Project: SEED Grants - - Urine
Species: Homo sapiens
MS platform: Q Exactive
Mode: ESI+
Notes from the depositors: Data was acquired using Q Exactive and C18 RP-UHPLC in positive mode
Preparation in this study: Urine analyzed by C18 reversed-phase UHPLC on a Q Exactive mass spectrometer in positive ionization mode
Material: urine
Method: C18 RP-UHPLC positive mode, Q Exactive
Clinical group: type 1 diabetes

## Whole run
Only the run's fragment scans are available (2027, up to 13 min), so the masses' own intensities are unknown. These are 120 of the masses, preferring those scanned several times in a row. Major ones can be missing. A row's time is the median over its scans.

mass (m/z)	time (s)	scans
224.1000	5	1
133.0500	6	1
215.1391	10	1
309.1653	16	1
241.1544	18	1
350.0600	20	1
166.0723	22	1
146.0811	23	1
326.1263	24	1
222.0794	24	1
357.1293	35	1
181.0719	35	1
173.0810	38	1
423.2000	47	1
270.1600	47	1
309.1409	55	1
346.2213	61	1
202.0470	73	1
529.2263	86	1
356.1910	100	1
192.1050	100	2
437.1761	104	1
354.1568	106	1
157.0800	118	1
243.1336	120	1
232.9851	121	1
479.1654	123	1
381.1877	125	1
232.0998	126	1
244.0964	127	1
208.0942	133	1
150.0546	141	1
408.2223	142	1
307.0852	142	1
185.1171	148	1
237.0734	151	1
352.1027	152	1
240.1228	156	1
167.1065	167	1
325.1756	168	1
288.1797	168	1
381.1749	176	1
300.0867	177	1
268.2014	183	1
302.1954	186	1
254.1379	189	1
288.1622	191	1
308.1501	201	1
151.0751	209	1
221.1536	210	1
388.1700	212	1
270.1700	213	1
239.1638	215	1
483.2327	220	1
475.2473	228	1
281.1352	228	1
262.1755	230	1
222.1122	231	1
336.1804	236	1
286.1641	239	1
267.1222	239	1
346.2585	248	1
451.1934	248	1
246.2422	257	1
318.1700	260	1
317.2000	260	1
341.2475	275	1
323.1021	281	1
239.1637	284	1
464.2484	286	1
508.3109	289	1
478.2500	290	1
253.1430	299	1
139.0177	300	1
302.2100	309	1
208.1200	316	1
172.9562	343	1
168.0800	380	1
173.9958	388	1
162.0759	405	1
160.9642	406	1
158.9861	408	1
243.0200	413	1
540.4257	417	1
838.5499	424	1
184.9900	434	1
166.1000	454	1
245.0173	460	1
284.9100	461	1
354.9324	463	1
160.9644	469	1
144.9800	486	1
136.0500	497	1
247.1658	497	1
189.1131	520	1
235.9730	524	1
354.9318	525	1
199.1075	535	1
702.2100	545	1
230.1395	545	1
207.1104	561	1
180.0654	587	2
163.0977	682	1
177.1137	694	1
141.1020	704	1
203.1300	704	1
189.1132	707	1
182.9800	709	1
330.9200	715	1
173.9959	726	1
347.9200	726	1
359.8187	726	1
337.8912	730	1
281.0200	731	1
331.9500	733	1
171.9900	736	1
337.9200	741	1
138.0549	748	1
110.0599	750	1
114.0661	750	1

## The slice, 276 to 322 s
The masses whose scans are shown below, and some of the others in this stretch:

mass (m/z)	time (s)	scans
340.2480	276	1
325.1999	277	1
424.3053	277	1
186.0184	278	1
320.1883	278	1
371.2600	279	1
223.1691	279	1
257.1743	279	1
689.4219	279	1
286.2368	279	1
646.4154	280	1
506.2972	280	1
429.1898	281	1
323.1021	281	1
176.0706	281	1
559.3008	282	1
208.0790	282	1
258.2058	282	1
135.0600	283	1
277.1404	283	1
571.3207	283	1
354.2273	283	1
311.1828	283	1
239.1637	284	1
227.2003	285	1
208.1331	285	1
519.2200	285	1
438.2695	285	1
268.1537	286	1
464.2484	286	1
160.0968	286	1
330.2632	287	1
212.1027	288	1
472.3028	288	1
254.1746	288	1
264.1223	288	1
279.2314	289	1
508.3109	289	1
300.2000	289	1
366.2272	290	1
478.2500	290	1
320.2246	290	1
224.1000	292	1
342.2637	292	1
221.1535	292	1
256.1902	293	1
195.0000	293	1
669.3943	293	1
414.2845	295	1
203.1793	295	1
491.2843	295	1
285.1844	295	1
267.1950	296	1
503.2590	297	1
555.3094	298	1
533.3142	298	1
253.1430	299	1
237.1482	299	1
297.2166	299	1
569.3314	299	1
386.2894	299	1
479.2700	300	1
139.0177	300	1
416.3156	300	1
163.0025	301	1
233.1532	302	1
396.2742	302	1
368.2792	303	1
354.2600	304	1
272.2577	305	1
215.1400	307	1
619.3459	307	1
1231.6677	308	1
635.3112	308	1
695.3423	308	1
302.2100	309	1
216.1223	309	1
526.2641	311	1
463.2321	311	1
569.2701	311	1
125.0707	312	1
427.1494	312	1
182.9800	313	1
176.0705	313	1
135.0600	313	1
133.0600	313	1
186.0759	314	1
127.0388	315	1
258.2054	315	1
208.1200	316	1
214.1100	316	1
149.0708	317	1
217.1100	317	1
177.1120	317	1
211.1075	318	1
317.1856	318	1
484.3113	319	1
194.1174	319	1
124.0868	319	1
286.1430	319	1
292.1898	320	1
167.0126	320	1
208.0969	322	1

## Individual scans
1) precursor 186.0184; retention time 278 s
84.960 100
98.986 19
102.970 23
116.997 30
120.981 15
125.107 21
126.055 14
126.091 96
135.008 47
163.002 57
Unassigned.

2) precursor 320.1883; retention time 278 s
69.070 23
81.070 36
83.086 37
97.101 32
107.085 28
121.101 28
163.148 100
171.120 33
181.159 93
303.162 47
Ion formula C15H30NO4S+; adduct and structure open. Estimated probability 1.00.
Fragment ions:
  69.070 C5H9+
  81.070 C6H9+
  83.086 C6H11+
  97.101 C7H13+
  107.085 C8H11+
  121.101 C9H13+
  163.148 C12H19+
  171.120 C10H19S+
  181.159 C12H21O+
  303.162 C15H27O4S+ loss of NH3

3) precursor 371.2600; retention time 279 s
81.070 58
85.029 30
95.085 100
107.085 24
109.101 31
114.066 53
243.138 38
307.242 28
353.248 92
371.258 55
Tentatively 3-alpha-7-beta-12-keto, CC(CCC(=O)O)C1CCC2C3C(O)CC4CC(O)CCC4(C)C3CC(=O)C12C or a related isomer (C24H38O5, [M+H-2H2O]+). Estimated probability 0.60. Likely class: Steroids and steroid derivatives.
Structure candidates, most likely first:
  3-alpha-7-beta-12-keto, CC(CCC(=O)O)C1CCC2C3C(O)CC4CC(O)CCC4(C)C3CC(=O)C12C as [M+H-2H2O]+ 38%
  9(11),(5beta)-Cholenic acid-3alpha-ol-12-one, CC(CCC(=O)O)C1CCC2C3CCC4CC(O)CCC4(C)C3=CC(=O)C12C as [M+H-H2O]+ 7%
  CC(CCC(=O)O)C1CCC2C3CCC4CC(O)CCC4(C)C3C(O)C(=O)C12C as [M+H-2H2O]+ 6%
  something else 49%
Fragment ions:
  81.070 C6H9+
  85.029 C4H5O2+
  95.085 C7H11+
  107.085 C8H11+
  109.101 C8H13+
  243.138 C16H19O2+
  307.242 C23H31+ loss of CH2O2 + H2O
  353.248 C24H33O2+ loss of H2O
  371.258 C24H35O3+ precursor

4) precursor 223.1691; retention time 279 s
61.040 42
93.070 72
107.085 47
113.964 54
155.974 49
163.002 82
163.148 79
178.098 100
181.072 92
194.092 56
Ion formula probably C14H23O2+. Some main peaks are unassigned, so the spectrum may be mixed.

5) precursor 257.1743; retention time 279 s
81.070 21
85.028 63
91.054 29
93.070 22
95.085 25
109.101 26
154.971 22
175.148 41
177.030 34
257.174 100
Likely formula C14H24O4 ([M+H]+, ion C14H25O4+). Estimated probability 0.85. Likely class: Fatty Acyls.
Fragment ions:
  81.070 C6H9+
  85.028 C4H5O2+
  91.054 C7H7+
  93.070 C7H9+
  95.085 C7H11+
  109.101 C8H13+
  175.148 C13H19+
  257.174 C14H25O4+ precursor

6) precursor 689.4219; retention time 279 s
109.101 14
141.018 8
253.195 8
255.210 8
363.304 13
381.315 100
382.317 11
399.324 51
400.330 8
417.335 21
Small ions: 141.018 C6H5O4+, 109.101 C8H13+. Tentative formulas, best first: C37H62NaO10+ 0.14.

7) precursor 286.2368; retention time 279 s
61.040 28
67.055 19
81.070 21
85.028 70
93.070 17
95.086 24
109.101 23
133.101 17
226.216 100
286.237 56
Ion formula probably C16H32NO3+. The call may need more than this one scan. Estimated probability 0.53.
Fragment ions:
  67.055 C5H7+
  81.070 C6H9+
  85.028 C4H5O2+
  93.070 C7H9+
  95.086 C7H11+
  109.101 C8H13+
  133.101 C10H13+
  226.216 C14H28NO+ loss of C2H4O2
  286.237 C16H32NO3+ precursor

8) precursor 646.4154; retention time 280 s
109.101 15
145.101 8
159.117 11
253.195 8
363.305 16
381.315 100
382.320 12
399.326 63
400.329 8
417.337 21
Likely formula C33H56O11 ([M+NH4]+, ion C33H60NO11+).

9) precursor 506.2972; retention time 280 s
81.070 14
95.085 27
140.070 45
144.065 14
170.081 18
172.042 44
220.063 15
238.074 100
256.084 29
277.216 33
Ion formula probably C24H44NO10+. A better scan would help confirm this. Estimated probability 0.83.
Fragment ions:
  81.070 C6H9+
  95.085 C7H11+
  170.081 C8H12NO3+
  277.216 C18H29O2+

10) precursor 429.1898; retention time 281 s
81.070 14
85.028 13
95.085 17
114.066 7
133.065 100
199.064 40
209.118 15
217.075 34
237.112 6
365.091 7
Ion formula probably C24H29O7+. Estimated probability 0.66.
Fragment ions:
  81.070 C6H9+
  85.028 C4H5O2+
  95.085 C7H11+
  133.065 C9H9O+
  209.118 C12H17O3+
  237.112 C13H17O4+

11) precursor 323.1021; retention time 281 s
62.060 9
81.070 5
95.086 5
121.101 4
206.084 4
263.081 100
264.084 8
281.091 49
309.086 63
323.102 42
[M+H]+ of C18H14N2O4; best candidate, uncertain: COC(=O)c1cc2c([nH]c3ccccc32)c(-c2ccc(CO)o2)n1. Estimated probability 0.62.
Structure candidates for C18H14N2O4 [M+H]+, most likely first:
  COC(=O)c1cc2c([nH]c3ccccc32)c(-c2ccc(CO)o2)n1 62%
  something else 38%
Fragment ions:
  81.070 C6H9+
  263.081 C16H11N2O2+ loss of C2H4O2
  281.091 C16H13N2O3+ loss of C2H2O
  309.086 C17H13N2O4+ loss of CH2
  323.102 C18H15N2O4+ precursor

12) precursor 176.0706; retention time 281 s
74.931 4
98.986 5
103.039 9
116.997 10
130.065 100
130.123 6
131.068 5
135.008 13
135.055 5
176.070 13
[M+H]+ of C10H9NO2; best candidate, uncertain: Indole-3-acetic acid, O=C(O)Cc1c[nH]c2ccccc12. Estimated probability 0.55.
Structure candidates for C10H9NO2 [M+H]+, most likely first:
  Indole-3-acetic acid, O=C(O)Cc1c[nH]c2ccccc12 55%
  something else 45%
Fragment ions:
  130.065 C9H8N+ loss of CH2O2
  176.070 C10H10NO2+ precursor

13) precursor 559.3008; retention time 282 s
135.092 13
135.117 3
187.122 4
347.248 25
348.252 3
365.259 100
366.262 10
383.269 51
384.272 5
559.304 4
Ion formula probably C30H43N2O8+. Estimated probability 0.68.
Fragment ions:
  135.092 C8H11N2+
  347.248 C24H31N2+
  365.259 C24H33N2O+
  383.269 C24H35N2O2+
  559.304 C30H43N2O8+ precursor

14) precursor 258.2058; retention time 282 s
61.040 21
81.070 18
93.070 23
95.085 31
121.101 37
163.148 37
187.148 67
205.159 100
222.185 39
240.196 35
Ion formula C14H28NO3+; adduct and structure open. Estimated probability 0.99.
Fragment ions:
  81.070 C6H9+
  93.070 C7H9+
  95.085 C7H11+
  121.101 C9H13+
  163.148 C12H19+
  187.148 C14H19+
  205.159 C14H21O+ loss of 2 H2O + NH3
  222.185 C14H24NO+ loss of 2 H2O
  240.196 C14H26NO2+ loss of H2O

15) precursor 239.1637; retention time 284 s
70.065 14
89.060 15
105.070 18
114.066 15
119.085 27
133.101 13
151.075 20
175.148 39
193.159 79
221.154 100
Elutes with scan 5, and together they fit one molecule, C14H24O4, as [M+H]+ there and [M+H-H2O]+ here. Going by this scan only: Mass differences fit H2O to 221.154, CH2O2 to 193.159, CH2O2 + H2O to 175.148. Small ions: 133.101 C10H13+, 119.085 C9H11+, 105.070 C8H9+, 89.060 C4H9O2+.

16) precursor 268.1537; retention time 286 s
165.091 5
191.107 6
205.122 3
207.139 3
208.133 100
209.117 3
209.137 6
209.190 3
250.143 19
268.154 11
Ion formula probably C14H22NO4+. Estimated probability 0.83.
Fragment ions:
  165.091 C10H13O2+
  191.107 C12H15O2+ loss of C2H7NO2
  208.133 C12H18NO2+ loss of C2H4O2
  250.143 C14H20NO3+ loss of H2O
  268.154 C14H22NO4+ precursor

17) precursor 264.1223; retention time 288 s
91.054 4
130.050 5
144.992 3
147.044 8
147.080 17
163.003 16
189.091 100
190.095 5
Ion formula probably C14H18NO4+. Estimated probability 0.75.
Fragment ions:
  130.050 C5H8NO3+
  147.044 C9H7O2+
  147.080 C10H11O+
  189.091 C12H13O2+ loss of C2H5NO2

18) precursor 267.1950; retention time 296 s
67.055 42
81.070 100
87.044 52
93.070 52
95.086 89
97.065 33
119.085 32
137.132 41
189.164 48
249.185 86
Ion formula C16H27O3+; adduct and structure open. Estimated probability 1.00.
Fragment ions:
  67.055 C5H7+
  81.070 C6H9+
  87.044 C4H7O2+
  93.070 C7H9+
  95.086 C7H11+
  97.065 C6H9O+
  119.085 C9H11+
  137.132 C10H17+
  189.164 C14H21+ loss of C2H6O3
  249.185 C16H25O2+ loss of H2O

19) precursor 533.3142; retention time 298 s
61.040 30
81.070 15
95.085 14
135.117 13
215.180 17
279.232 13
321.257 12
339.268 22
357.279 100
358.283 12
Small ions: 135.117 C10H15+, 95.085 C7H11+, 81.070 C6H9+.

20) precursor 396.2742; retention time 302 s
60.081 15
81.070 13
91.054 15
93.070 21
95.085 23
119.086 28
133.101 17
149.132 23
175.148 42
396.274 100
Ion formula C22H38NO5+; adduct and structure open. Estimated probability 0.95.
Fragment ions:
  60.081 C3H10N+
  81.070 C6H9+
  91.054 C7H7+
  93.070 C7H9+
  95.085 C7H11+
  119.086 C9H11+
  133.101 C10H13+
  149.132 C11H17+
  175.148 C13H19+
  396.274 C22H38NO5+ precursor

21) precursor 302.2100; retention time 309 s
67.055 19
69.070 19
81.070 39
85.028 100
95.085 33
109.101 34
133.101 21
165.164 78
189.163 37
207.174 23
Small ions: 165.164 C12H21+, 133.101 C10H13+, 109.101 C8H13+, 95.085 C7H11+, 85.028 C4H5O2+, 81.070 C6H9+, 69.070 C5H9+, 67.055 C5H7+. Tentative formulas, best first: C19H28NO2+ 0.44.

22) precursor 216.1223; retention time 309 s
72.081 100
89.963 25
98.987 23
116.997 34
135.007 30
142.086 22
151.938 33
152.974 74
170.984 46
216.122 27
Ion formula probably C10H18NO4+. Some main peaks are unassigned, so the spectrum may be mixed.

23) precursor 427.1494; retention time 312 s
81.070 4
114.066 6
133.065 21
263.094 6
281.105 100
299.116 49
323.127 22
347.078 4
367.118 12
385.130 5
Tentative formulas, best first: C22H23N2O7+ 0.85. If right, neutral C22H22N2O7, [M+H]+. Assuming C22H23N2O7+: assigned product ions: 367.118 C21H19O6+, 323.127 C20H19O4+, 133.065 C9H9O+, 81.070 C6H9+.

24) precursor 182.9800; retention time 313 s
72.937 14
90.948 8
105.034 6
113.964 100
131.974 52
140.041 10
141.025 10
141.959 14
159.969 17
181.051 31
Probably not a sample metabolite as such: iron adduct ion, FeC6H9NS+. Estimated probability 0.78.

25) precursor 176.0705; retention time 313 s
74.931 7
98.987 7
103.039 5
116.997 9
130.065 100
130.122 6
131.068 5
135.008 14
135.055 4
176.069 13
Likely Indole-3-acetic acid, O=C(O)Cc1c[nH]c2ccccc12 (C10H9NO2, [M+H]+). Estimated probability 0.77. Likely class: Indoles and derivatives.
Structure candidates for C10H9NO2 [M+H]+, most likely first:
  Indole-3-acetic acid, O=C(O)Cc1c[nH]c2ccccc12 77%
  something else 23%
Fragment ions:
  130.065 C9H8N+ indolylmethyl (quinolinium)
  176.069 C10H10NO2+ precursor

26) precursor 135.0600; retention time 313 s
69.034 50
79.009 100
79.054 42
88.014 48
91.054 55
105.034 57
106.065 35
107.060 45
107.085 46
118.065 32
No confident match or formula.

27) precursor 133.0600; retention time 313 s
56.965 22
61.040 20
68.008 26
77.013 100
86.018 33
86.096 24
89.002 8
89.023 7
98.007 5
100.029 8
Small ions: 89.023 C3H5O3+.

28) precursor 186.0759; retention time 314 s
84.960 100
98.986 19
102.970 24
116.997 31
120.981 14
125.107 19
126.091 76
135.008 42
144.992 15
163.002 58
Ion formula C8H12NO4+; adduct and structure open. This ion alone may not settle the call. Some main peaks are unassigned, so the spectrum may be mixed.

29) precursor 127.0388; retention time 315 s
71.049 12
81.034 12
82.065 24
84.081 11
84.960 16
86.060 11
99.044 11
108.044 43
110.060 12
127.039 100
Mass differences fit CO to 99.044, CH2O2 to 81.034. Small ions: 99.044 C5H7O2+, 81.034 C5H5O+, 71.049 C4H7O+.

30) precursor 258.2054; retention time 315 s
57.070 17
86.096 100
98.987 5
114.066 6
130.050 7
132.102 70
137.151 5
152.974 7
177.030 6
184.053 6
C14H27NO3, seen as [M+H]+. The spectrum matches Leu-C8:0, CCCCCCCC(=O)NC(CC(C)C)C(=O)O (MSI level 2). Regioisomers cannot be ruled out by MS2.
Fragment ions:
  57.070 C4H9+
  86.096 C5H12N+
  130.050 C5H8NO3+
  132.102 C6H14NO2+

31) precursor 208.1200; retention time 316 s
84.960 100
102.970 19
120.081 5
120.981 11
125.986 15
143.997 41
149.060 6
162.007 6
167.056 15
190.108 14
No confident match or formula.

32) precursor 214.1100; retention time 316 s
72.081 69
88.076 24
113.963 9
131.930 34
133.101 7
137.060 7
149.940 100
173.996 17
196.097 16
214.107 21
Small ions: 133.101 C10H13+, 72.081 C4H10N+.

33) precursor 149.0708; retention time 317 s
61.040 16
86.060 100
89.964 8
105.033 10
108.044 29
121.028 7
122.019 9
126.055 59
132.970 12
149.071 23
Ion formula probably C8H9N2O+.

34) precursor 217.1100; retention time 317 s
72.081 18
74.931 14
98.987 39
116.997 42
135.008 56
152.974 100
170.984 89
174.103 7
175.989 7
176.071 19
Small ions: 72.081 C4H10N+.

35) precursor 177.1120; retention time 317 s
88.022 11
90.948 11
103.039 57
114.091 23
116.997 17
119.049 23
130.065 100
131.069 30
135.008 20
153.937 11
Ion formula probably C8H17O4+. Some main peaks are unassigned, so the spectrum may be mixed.

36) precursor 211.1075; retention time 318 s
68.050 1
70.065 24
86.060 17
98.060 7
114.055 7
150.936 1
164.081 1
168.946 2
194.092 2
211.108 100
Tentatively Cyclic-Pro-hyp, O=C1C2CC(O)CN2C(=O)C2CCCN12 or a related isomer (C10H14N2O3, [M+H]+). Estimated probability 0.61. Likely class: Carboxylic acids and derivatives.
Fragment ions:
  70.065 C4H8N+
  86.060 C4H8NO+
  98.060 C5H8NO+
  114.055 C5H8NO2+ loss of C5H7NO
  211.108 C10H15N2O3+ precursor

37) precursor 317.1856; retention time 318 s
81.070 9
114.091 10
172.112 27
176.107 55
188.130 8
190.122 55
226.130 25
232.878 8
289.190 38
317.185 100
Ion formula C18H25N2O3+; adduct and structure open. Estimated probability 0.95. Likely class: Carboxylic acids and derivatives.
Fragment ions:
  81.070 C6H9+
  114.091 C6H12NO+
  172.112 C12H14N+
  176.107 C11H14NO+
  188.130 C12H16N2+•
  190.122 C12H16NO+
  226.130 C11H18N2O3+•
  289.190 C17H25N2O2+ loss of CO
  317.185 C18H25N2O3+ precursor

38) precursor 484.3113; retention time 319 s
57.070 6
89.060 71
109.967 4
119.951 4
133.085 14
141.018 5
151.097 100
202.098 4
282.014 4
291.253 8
Likely formula C22H42O10 ([M+NH4]+, ion C22H46NO10+). Estimated probability 0.97. Likely class: Organooxygen compounds.
Structure candidates for C22H42O10 [M+NH4]+, most likely first:
  CCCCCCCCCCOCCOCCOCCOC1OC(C(=O)O)C(O)C(O)C1O (in silico) 17%
  something else 83%
Fragment ions:
  57.070 C4H9+
  89.060 C4H9O2+
  133.085 C6H13O3+
  141.018 C6H5O4+
  151.097 C6H15O4+
  291.253 C16H35O4+

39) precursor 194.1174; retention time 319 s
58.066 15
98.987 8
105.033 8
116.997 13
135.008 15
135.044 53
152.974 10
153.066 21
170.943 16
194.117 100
Ion formula C11H16NO2+; adduct and structure open.

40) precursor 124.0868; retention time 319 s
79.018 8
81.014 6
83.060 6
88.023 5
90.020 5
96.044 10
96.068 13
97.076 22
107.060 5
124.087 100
Likely formula C6H9N3 ([M+H]+, ion C6H10N3+). Estimated probability 0.74.
Structure candidates for C6H9N3 [M+H]+, most likely first:
  2-amino-4,6-dimethylpyrimidine, Cc1cc(C)nc(N)n1 34%
  2,5-dimethylpyrimidin-4-amine, Cc1ncc(C)c(N)n1 6%
  something else 60%
Fragment ions:
  83.060 C4H7N2+ loss of C2H3N
  97.076 C5H9N2+ loss of HCN
  107.060 C6H7N2+ loss of NH3
  124.087 C6H10N3+ precursor

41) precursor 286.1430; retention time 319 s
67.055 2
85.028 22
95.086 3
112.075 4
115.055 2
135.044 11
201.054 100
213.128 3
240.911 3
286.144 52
Ion formula C17H20NO3+; adduct and structure open. Estimated probability 1.00. Likely class: Benzodioxoles.
Fragment ions:
  85.028 C4H5O2+
  112.075 C6H10NO+
  135.044 C8H7O2+
  201.054 C12H9O3+ loss of C5H11N
  286.144 C17H20NO3+ precursor

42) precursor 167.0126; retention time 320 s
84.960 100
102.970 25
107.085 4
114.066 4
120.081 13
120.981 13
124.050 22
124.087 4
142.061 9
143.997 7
Reads as inorganic or metal-containing ion. A better scan would help confirm this. Estimated probability 0.78.

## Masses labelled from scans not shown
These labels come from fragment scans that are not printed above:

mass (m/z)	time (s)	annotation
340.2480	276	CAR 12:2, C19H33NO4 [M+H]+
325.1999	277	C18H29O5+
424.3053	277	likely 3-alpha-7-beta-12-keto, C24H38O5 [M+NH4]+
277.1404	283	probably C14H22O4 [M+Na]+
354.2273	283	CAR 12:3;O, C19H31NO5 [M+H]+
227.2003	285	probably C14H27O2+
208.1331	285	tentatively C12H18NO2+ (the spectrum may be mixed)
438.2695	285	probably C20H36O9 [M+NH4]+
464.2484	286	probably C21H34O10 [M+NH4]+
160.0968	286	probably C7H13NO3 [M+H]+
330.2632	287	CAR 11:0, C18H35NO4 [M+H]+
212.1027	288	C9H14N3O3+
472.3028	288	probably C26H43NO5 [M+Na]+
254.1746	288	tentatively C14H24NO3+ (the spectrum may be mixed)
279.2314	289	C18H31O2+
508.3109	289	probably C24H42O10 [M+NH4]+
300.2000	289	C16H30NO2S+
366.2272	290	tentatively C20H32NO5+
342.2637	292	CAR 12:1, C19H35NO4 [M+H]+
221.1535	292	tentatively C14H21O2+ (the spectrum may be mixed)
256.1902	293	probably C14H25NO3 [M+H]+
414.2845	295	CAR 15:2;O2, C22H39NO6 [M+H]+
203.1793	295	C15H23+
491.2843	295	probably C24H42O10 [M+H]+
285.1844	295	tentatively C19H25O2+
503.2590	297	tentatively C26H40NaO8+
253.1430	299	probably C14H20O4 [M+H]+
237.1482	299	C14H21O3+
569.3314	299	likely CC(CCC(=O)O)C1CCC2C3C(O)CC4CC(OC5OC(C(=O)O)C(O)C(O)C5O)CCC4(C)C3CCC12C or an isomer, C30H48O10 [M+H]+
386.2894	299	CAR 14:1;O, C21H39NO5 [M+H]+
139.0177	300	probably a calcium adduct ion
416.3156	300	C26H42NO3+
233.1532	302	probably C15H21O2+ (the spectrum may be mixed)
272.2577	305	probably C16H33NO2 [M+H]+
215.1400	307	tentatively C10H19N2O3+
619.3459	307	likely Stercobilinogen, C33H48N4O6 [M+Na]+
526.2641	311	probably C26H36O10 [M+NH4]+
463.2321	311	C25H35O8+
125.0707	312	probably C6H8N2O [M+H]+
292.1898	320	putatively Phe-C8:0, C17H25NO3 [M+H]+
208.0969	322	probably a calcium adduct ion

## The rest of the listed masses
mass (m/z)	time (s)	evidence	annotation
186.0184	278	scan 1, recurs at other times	unlabelled (perhaps background, or a peak's tail)
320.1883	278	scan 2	C15H30NO4S+
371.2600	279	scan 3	tentatively 3-alpha-7-beta-12-keto or an isomer, C24H38O5 [M+H-2H2O]+
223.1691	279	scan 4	tentatively C14H23O2+ (the spectrum may be mixed)
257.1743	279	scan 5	probably C14H24O4 [M+H]+
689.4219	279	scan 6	unlabelled
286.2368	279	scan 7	tentatively C16H32NO3+
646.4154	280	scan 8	probably C33H56O11 [M+NH4]+
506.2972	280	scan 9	tentatively C24H44NO10+
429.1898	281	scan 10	tentatively C24H29O7+
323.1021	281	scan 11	tentatively COC(=O)c1cc2c([nH]c3ccccc32)c(-c2ccc(CO)o2)n1, C18H14N2O4 [M+H]+
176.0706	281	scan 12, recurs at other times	tentatively Indole-3-acetic acid, C10H9NO2 [M+H]+ (perhaps background, or a peak's tail)
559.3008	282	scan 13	tentatively C30H43N2O8+
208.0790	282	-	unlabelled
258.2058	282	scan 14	C14H28NO3+
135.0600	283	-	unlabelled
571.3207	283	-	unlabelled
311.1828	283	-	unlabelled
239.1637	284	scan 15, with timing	probably [M+H-H2O]+ of the molecule that gives 257.1743 (C14H24O4)
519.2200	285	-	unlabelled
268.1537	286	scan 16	tentatively C14H22NO4+
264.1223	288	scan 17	tentatively C14H18NO4+
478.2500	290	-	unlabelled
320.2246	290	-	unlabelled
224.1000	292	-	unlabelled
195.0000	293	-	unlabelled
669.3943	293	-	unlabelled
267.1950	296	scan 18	C16H27O3+
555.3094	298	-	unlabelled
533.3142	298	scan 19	unlabelled
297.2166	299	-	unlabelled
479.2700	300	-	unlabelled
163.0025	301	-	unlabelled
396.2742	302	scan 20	C22H38NO5+
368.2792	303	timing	probably [M+H-H2O]+ of the molecule that gives 386.2894 (CAR 14:1;O)
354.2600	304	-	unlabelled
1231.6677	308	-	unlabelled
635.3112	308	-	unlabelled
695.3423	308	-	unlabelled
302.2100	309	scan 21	unlabelled
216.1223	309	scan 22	tentatively C10H18NO4+ (the spectrum may be mixed)
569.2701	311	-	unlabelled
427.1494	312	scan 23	unlabelled
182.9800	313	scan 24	probably an iron adduct ion
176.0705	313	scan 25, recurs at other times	likely Indole-3-acetic acid, C10H9NO2 [M+H]+ (perhaps background, or a peak's tail)
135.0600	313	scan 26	unlabelled
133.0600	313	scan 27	unlabelled
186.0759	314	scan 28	probably C8H12NO4+ (the spectrum may be mixed)
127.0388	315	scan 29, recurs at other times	unlabelled (perhaps background, or a peak's tail)
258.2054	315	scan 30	putatively Leu-C8:0 or an isomer, C14H27NO3 [M+H]+
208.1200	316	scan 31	unlabelled
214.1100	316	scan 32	unlabelled
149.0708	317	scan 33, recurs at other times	tentatively C8H9N2O+ (perhaps background, or a peak's tail)
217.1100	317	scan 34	unlabelled
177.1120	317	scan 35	tentatively C8H17O4+ (the spectrum may be mixed)
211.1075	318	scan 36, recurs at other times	tentatively Cyclic-Pro-hyp or an isomer, C10H14N2O3 [M+H]+ (perhaps background, or a peak's tail)
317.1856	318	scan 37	C18H25N2O3+
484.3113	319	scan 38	probably C22H42O10 [M+NH4]+
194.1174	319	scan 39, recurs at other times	probably C11H16NO2+ (perhaps background, or a peak's tail)
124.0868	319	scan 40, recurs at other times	probably C6H9N3 [M+H]+ (perhaps background, or a peak's tail)
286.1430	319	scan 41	C17H20NO3+
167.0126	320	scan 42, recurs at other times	probably an inorganic or metal-containing ion (perhaps background, or a peak's tail)

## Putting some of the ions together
- At 279 s, 2 masses probably come from one molecule, C14H24O4: 257.1743 [M+H]+ and 239.1637 [M+H-H2O]+.
- At 299 s, 2 masses probably come from one molecule, CAR 14:1;O (C21H39NO5): 386.2894 [M+H]+ and 368.2792 [M+H-H2O]+.